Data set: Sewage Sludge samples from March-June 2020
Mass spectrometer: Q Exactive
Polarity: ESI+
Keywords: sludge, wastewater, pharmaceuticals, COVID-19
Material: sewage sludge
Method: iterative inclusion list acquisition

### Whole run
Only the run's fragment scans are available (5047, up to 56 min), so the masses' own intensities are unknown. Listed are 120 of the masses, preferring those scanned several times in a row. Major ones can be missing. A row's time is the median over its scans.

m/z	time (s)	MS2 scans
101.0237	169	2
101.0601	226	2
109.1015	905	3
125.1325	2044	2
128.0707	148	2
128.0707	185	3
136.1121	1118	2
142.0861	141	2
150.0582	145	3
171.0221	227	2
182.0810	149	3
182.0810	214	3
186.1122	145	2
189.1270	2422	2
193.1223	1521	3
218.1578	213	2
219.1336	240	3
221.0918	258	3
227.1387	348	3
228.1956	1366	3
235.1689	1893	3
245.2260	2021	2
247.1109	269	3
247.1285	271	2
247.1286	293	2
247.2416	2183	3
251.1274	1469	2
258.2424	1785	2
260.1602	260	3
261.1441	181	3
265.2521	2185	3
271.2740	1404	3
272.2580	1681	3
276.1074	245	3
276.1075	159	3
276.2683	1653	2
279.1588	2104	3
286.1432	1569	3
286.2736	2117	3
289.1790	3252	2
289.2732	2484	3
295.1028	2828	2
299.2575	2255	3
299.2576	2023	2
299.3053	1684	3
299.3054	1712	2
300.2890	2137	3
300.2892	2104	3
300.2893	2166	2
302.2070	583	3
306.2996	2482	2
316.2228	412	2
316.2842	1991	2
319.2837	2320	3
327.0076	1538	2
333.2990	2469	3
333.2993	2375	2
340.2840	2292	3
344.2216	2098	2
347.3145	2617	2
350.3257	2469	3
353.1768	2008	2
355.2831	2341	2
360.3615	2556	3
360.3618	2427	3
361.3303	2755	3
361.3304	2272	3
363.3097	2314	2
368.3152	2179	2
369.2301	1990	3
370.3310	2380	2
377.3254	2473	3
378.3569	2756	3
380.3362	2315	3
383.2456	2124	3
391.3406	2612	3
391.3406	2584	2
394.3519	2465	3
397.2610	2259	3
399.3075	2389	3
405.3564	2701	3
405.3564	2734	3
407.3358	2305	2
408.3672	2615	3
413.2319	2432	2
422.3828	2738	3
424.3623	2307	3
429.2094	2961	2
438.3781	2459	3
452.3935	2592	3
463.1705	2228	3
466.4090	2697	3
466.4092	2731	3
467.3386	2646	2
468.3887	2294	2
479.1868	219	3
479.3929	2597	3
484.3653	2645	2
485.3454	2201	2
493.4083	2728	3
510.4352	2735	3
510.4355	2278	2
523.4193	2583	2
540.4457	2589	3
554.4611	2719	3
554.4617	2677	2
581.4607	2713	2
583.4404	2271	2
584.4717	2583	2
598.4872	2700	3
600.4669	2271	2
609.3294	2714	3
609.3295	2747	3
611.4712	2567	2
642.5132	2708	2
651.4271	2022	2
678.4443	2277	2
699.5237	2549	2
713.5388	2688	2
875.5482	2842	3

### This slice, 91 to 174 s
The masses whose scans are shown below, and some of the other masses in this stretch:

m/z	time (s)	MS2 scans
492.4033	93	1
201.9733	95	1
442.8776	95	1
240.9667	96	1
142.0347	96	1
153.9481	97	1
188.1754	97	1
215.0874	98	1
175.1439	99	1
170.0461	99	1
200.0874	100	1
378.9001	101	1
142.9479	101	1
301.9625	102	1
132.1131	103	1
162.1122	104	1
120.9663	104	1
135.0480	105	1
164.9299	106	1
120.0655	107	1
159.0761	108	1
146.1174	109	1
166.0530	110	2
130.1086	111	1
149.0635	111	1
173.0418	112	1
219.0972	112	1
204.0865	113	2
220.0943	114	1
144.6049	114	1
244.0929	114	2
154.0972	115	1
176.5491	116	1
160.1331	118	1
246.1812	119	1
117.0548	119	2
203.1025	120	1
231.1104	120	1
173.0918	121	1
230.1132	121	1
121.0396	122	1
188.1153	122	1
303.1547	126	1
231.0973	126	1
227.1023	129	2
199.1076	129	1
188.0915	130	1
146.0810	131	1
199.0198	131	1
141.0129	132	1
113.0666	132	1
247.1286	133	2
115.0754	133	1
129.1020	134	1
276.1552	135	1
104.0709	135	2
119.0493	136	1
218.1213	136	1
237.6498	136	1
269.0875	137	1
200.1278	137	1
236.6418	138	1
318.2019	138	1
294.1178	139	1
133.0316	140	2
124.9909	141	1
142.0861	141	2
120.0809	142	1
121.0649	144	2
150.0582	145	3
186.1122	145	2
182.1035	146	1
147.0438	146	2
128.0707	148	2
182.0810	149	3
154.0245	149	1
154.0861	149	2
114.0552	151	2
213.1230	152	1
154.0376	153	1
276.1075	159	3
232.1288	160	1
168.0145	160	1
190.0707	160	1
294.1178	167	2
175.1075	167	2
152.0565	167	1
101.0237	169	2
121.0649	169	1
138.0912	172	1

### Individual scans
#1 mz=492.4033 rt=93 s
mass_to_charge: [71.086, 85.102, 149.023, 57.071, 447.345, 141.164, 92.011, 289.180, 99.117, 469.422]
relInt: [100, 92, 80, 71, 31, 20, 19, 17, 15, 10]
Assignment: Tentatively Diundecyl phthalate, CCCCCCCCCCCOC(=O)c1ccccc1C(=O)OCCCCCCCCCCC or a related isomer (C30H50O4, [M+NH4]+). Estimated probability 0.57. Likely class: Benzene and substituted derivatives.
Peak formulas, by exact mass: m/z 149.023 C8H5O3+; m/z 141.164 C10H21+; m/z 99.117 C7H15+; m/z 85.102 C6H13+; m/z 71.086 C5H11+; m/z 57.071 C4H9+
Structure candidates for C30H50O4 [M+NH4]+, most likely first: Diundecyl phthalate, CCCCCCCCCCCOC(=O)c1ccccc1C(=O)OCCCCCCCCCCC: 0.09; 1-O-decyl 2-O-dodecyl benzene-1,2-dicarboxylate, CCCCCCCCCCCCOC(=O)c1ccccc1C(=O)OCCCCCCCCCC: 0.04; bis(9-methyldecyl) benzene-1,2-dicarboxylate, CC(C)CCCCCCCCOC(=O)c1ccccc1C(=O)OCCCCCCCCC(C)C: 0.03; other: 0.84

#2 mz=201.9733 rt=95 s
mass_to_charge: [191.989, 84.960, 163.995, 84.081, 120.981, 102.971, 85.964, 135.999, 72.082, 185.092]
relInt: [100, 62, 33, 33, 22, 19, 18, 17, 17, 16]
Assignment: No confident match or formula.

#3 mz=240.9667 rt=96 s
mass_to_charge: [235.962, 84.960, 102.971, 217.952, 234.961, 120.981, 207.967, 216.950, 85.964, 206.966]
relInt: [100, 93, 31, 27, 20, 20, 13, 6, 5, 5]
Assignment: Reads as inorganic or metal-containing ion. Estimated probability 0.80.

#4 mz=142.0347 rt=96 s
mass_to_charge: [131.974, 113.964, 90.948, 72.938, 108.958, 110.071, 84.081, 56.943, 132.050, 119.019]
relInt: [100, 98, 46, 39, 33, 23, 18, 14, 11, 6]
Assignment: No confident match or formula.

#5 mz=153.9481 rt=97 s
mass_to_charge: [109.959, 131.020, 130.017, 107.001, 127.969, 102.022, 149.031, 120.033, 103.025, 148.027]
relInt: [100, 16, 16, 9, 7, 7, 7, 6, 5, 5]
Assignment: Reads as inorganic or metal-containing ion. Estimated probability 0.80.

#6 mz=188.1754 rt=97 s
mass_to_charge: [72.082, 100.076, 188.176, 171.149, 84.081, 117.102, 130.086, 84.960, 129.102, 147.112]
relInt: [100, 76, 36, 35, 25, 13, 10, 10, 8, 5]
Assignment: [M+H]+ of C9H21N3O, probably N1-Acetylspermidine, CC(=O)NCCCNCCCCN. Estimated probability 0.87. Likely class: Carboximidic acids and derivatives.
Peak formulas, by exact mass: m/z 188.176 C9H22N3O+ precursor; m/z 171.149 C9H19N2O+ (NH3 lost); m/z 129.102 C6H13N2O+ (*CNCCCNC(C)=O); m/z 117.102 C5H13N2O+ (*NCCCNC(C)=O); m/z 100.076 C5H10NO+ (*CCCNC(C)=O); m/z 84.081 C5H10N+; m/z 72.082 C4H10N+ (*CCCCN)
Structure candidates for C9H21N3O [M+H]+, most likely first: N1-Acetylspermidine, CC(=O)NCCCNCCCCN: 0.87; other: 0.13

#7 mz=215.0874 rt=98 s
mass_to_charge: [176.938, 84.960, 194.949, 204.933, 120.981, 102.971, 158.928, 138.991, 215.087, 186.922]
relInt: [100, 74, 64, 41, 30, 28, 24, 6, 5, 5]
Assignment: Reads as inorganic or metal-containing ion. Estimated probability 0.80.

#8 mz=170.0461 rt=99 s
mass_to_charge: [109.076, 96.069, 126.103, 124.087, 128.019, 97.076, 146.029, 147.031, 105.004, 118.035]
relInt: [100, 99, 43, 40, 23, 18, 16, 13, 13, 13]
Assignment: Not annotated.

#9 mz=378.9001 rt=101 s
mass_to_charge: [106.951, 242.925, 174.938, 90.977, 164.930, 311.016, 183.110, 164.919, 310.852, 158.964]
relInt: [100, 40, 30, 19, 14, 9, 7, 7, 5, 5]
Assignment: Reads as inorganic or metal-containing ion. Estimated probability 0.80.

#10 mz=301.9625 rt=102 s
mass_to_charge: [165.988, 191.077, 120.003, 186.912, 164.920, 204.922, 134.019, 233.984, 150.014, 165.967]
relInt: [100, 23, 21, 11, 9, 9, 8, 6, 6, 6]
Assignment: Reads as inorganic or metal-containing ion. Estimated probability 0.80.

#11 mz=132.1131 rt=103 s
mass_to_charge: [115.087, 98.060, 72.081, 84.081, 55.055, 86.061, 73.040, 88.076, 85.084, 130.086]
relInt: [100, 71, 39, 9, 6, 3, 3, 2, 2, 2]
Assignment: Tentatively N-carbamoylputrescine, NCCCCNC(N)=O (C5H13N3O, [M+H]+). Estimated probability 0.69. Likely class: Carboximidic acids and derivatives.
Peak formulas, by exact mass: m/z 115.087 C5H11N2O+ (NH3 lost); m/z 72.081 C4H10N+ (CH4N2O lost); m/z 55.055 C4H7+ (CH7N3O lost)
Structure candidates for C5H13N3O [M+H]+, most likely first: N-carbamoylputrescine, NCCCCNC(N)=O: 0.69; other: 0.31

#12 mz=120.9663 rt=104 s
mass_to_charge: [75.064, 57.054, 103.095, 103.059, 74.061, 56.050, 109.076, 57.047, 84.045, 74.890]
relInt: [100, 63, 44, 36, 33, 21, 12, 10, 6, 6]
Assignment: Not annotated.

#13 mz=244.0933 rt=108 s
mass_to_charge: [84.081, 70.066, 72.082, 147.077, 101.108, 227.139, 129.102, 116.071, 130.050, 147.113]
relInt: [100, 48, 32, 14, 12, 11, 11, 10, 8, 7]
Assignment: By mass alone: 147.077 C5H11N2O3+, 130.050 C5H8NO3+, 129.102 C6H13N2O+, 116.071 C5H10NO2+, 101.108 C5H13N2+, 84.081 C5H10N+. Commonly read as 84.081 (lysine or pipecolate immonium), though other structures fit.

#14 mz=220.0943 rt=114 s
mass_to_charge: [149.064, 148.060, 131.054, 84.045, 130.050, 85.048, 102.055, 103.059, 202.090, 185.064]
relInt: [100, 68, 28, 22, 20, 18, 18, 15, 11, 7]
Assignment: By mass alone: 130.050 C5H8NO3+, 102.055 C4H8NO2+, 84.045 C4H6NO+. Commonly read as 84.045 (glutamate or glutamine fragment), though other structures fit.

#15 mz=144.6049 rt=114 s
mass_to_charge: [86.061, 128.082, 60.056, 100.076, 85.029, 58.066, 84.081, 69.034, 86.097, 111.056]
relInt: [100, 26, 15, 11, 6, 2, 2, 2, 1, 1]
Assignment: Unassigned.

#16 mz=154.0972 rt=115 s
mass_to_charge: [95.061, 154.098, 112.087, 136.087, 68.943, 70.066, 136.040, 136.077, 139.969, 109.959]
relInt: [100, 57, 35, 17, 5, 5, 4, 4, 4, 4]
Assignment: [M+H]+ of C7H11N3O, probably N-Acetylhistamine, CC(=O)NCCc1c[nH]cn1. Estimated probability 0.86.
Peak formulas, by exact mass: m/z 154.098 C7H12N3O+ precursor; m/z 136.087 C7H10N3+ (H2O lost); m/z 112.087 C5H10N3+ (C2H2O lost); m/z 95.061 C5H7N2+ (*CCc1c[nH]cn1); m/z 70.066 C4H8N+ (C3H4N2O lost)
Structure candidates for C7H11N3O [M+H]+, most likely first: N-Acetylhistamine, CC(=O)NCCc1c[nH]cn1: 0.86; other: 0.14

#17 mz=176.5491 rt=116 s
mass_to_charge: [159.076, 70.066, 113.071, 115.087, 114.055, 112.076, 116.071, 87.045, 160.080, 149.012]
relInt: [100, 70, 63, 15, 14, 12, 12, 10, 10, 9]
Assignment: Not annotated.

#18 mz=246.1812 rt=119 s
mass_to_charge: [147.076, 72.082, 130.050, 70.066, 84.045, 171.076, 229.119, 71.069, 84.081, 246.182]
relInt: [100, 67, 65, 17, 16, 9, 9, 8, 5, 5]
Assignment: C11H24N3O3+; most likely C11H23N3O3 as [M+H]+. No structure assigned. Estimated probability 0.78. Likely class: Carboxylic acids and derivatives.
Peak formulas, by exact mass: m/z 246.182 C11H24N3O3+ precursor; m/z 147.076 C5H11N2O3+ (C6H13N lost); m/z 130.050 C5H8NO3+; m/z 84.081 C5H10N+; m/z 84.045 C4H6NO+; m/z 72.082 C4H10N+; m/z 70.066 C4H8N+

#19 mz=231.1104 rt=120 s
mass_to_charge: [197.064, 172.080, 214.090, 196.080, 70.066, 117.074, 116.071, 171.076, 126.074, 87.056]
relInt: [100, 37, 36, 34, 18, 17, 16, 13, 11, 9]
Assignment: By mass alone: 116.071 C5H10NO2+, 87.056 C3H7N2O+.

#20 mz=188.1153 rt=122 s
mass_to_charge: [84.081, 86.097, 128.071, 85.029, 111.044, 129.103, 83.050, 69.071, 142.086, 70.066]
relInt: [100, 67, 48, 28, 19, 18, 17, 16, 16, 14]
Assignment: By mass alone: 129.103 C6H13N2O+, 128.071 C6H10NO2+, 86.097 C5H12N+, 84.081 C5H10N+. Commonly read as 86.097 (leucine or isoleucine immonium), 84.081 (lysine or pipecolate immonium), though other structures fit.

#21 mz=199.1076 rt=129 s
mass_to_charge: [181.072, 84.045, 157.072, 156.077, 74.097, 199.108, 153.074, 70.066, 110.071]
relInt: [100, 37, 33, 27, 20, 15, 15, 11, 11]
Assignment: The ion is C9H15N2O3+. A better scan would help confirm this.

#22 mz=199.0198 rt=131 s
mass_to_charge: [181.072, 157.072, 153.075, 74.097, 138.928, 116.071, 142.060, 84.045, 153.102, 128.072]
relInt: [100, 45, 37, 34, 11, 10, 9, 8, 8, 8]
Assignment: By mass alone: 84.045 C4H6NO+.

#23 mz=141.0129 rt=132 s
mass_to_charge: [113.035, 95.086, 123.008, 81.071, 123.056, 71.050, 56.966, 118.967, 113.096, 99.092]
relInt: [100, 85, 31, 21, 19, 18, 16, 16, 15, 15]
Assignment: Unknown.

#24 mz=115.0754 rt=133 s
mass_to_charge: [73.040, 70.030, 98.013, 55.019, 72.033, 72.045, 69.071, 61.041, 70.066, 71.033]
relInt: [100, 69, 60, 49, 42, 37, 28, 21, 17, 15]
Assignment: Mass differences fit CH2O2 to 69.071. By mass alone: 70.066 C4H8N+. Commonly read as 70.066 (proline immonium), though other structures fit.

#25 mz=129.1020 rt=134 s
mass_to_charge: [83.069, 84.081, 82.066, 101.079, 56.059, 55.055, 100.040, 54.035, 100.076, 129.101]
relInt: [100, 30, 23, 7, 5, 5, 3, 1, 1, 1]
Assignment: C6H13N2O+; most likely C6H12N2O as [M+H]+. No structure assigned.

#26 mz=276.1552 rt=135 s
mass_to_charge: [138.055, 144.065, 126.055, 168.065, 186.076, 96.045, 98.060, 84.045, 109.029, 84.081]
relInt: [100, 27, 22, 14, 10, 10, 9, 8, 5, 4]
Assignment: C11H22N3O5+; most likely C11H21N3O5 as [M+H]+. No structure assigned. Estimated probability 0.88. Likely class: Carboxylic acids and derivatives. A better scan would help confirm this.
Peak formulas, by exact mass: m/z 186.076 C8H12NO4+ (C3H10N2O lost); m/z 168.065 C8H10NO3+; m/z 144.065 C6H10NO3+; m/z 138.055 C7H8NO2+; m/z 126.055 C6H8NO2+; m/z 109.029 C6H5O2+; m/z 98.060 C5H8NO+; m/z 96.045 C5H6NO+; m/z 84.081 C5H10N+; m/z 84.045 C4H6NO+
Structure candidates for C11H21N3O5 [M+H]+, most likely first: lysylglutamic acid, NCCCCC(N)C(=O)NC(CCC(=O)O)C(=O)O: 0.43; gamma-Glutamyllysine, NCCCCC(NC(=O)CCC(N)C(=O)O)C(=O)O: 0.03; other: 0.54

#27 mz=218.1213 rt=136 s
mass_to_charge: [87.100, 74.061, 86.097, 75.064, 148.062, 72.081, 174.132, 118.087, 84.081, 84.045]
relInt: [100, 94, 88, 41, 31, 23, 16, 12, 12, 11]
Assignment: The ion is C9H17N2O4+. Estimated probability 0.98. Likely class: Carboxylic acids and derivatives. What was isolated is the M+1 isotope of that ion.

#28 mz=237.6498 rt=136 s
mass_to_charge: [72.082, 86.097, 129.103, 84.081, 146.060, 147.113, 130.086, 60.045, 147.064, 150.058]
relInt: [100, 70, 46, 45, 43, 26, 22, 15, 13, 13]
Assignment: Unknown.

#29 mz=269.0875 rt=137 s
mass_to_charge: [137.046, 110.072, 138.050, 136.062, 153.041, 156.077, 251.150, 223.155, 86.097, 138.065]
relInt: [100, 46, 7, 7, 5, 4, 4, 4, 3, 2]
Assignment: [M+H]+ of C10H12N4O5, probably Inosine, O=c1nc[nH]c2c1ncn2C1OC(CO)C(O)C1O. Estimated probability 0.84. Likely class: Purine nucleosides.
Peak formulas, by exact mass: m/z 156.077 C6H10N3O2+; m/z 153.041 C5H5N4O2+; m/z 137.046 C5H5N4O+ (*n1cnc2c(=O)nc[nH]c21); m/z 136.062 C4H10NO4+; m/z 110.072 C5H8N3+
Structure candidates for C10H12N4O5 [M+H]+, most likely first: Inosine, O=c1nc[nH]c2c1ncn2C1OC(CO)C(O)C1O: 0.84; Allopurinol riboside, OCC1OC(n2ncc3c(O)ncnc32)C(O)C1O: 0.07; other: 0.09

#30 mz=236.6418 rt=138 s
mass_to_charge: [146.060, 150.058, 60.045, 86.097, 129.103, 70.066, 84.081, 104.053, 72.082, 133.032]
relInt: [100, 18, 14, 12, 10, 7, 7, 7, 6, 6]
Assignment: No annotation.

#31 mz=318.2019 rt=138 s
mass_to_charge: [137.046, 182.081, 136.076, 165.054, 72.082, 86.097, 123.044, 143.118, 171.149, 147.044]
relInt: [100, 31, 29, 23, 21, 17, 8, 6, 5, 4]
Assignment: Tentative composition C14H28N3O5+. This spectrum alone may not be enough to confirm it. Estimated probability 0.77.
Peak formulas, by exact mass: m/z 171.149 C9H19N2O+; m/z 165.054 C9H9O3+; m/z 147.044 C9H7O2+; m/z 143.118 C7H15N2O+; m/z 137.046 C4H9O5+; m/z 136.076 C8H10NO+; m/z 123.044 C7H7O2+; m/z 86.097 C5H12N+; m/z 72.082 C4H10N+

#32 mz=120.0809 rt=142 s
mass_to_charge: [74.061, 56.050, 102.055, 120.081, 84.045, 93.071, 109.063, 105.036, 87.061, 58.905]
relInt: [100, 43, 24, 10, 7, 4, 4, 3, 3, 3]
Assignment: The ion is C8H10N+. Possibly formed in the source. Much of the strong signal is not assigned to this ion.

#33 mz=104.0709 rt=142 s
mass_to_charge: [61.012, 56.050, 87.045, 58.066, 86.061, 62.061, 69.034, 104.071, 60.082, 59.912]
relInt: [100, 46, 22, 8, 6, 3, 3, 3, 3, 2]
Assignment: C4H10NO2+; most likely C4H9NO2 as [M+H]+. No structure assigned.

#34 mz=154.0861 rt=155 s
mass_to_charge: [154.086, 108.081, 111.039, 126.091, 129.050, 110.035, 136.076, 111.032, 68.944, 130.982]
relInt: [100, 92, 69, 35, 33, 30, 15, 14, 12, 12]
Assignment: The ion is C8H12NO2+.

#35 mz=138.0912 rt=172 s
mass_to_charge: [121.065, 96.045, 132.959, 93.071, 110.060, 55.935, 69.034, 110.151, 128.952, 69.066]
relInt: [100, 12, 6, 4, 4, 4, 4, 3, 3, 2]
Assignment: Tentatively Tyramine, NCCc1ccc(O)cc1 (C8H11NO, [M+H]+). Estimated probability 0.59.
Peak formulas, by exact mass: m/z 121.065 C8H9O+ (NH3 lost); m/z 96.045 C5H6NO+ (C3H6 lost)
Structure candidates for C8H11NO [M+H]+, most likely first: Tyramine, NCCc1ccc(O)cc1: 0.59; m-Tyramine, NCCc1cccc(O)c1: 0.04; other: 0.37

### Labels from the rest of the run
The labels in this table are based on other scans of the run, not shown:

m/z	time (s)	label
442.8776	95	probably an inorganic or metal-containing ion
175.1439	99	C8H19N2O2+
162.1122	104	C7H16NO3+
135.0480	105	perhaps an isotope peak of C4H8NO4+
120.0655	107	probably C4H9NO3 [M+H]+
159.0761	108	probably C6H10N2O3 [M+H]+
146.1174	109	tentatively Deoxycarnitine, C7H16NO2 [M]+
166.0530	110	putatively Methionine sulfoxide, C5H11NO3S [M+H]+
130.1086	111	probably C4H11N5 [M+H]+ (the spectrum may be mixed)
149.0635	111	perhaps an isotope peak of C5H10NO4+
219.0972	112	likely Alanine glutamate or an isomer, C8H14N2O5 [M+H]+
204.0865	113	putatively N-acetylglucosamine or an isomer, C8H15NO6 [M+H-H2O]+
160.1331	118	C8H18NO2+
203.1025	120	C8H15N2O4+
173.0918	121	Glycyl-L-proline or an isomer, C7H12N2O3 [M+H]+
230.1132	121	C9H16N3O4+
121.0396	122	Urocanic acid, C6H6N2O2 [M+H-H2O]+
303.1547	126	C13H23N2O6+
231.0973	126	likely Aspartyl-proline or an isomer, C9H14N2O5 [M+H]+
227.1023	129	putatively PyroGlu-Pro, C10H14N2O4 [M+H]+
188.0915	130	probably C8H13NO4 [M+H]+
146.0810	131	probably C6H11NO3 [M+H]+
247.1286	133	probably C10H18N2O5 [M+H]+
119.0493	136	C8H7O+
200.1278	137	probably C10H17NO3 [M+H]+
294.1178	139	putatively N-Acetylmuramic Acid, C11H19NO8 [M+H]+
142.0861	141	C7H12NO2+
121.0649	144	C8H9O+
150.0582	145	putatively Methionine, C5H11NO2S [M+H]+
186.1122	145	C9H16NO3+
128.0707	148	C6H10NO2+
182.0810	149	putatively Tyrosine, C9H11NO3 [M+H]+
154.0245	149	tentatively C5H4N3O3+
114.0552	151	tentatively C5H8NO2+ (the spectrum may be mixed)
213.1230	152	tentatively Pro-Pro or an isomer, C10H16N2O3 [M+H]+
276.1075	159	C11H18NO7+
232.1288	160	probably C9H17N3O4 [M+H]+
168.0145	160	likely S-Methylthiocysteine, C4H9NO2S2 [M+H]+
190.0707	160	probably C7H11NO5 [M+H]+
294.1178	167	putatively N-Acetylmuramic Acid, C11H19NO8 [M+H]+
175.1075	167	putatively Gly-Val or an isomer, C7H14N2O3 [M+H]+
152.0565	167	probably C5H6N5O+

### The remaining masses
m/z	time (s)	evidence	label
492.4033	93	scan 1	tentatively Diundecyl phthalate or an isomer, C30H50O4 [M+NH4]+, usually a lab contaminant
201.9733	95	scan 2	unknown
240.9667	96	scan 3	probably an inorganic or metal-containing ion
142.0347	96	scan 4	unknown
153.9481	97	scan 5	probably an inorganic or metal-containing ion
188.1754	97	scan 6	likely N1-Acetylspermidine, C9H21N3O [M+H]+
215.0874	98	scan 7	probably an inorganic or metal-containing ion
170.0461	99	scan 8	unknown
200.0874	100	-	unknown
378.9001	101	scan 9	probably an inorganic or metal-containing ion
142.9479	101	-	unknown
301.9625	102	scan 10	probably an inorganic or metal-containing ion
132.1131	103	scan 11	tentatively N-carbamoylputrescine, C5H13N3O [M+H]+
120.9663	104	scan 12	unknown
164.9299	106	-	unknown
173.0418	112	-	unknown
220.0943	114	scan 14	unknown
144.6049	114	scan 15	unknown
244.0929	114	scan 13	unknown
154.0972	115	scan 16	likely N-Acetylhistamine, C7H11N3O [M+H]+
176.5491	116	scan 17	unknown
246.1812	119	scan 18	probably C11H23N3O3 [M+H]+
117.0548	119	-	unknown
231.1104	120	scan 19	unknown
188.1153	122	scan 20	unknown
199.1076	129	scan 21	probably C9H15N2O3+
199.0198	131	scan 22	unknown
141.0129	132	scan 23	unknown
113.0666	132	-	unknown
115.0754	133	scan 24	unknown
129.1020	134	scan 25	probably C6H12N2O [M+H]+
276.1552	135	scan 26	probably C11H21N3O5 [M+H]+
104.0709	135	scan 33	probably C4H9NO2 [M+H]+
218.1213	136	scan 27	perhaps an isotope peak of C9H17N2O4+
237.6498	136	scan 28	unknown
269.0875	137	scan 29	likely Inosine, C10H12N4O5 [M+H]+
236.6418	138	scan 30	unknown
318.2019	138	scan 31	tentatively C14H28N3O5+
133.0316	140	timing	probably [M+H-NH3]+ of the molecule that gives 150.0582 (putatively Methionine)
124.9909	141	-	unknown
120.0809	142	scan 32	probably C8H10N+ (the spectrum may be mixed)
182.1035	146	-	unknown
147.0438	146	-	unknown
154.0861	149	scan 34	probably C8H12NO2+
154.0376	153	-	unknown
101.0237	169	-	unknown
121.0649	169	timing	probably [M+H-NH3]+ of the molecule that gives 138.0912 (tentatively Tyramine)
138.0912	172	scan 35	tentatively Tyramine, C8H11NO [M+H]+

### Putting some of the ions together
- At 145 s, 2 masses probably come from one molecule, putatively Methionine (C5H11NO2S): 150.0582 [M+H]+ and 133.0316 [M+H-NH3]+.
- At 172 s, 2 masses probably come from one molecule, tentatively Tyramine (C8H11NO): 138.0912 [M+H]+ and 121.0649 [M+H-NH3]+.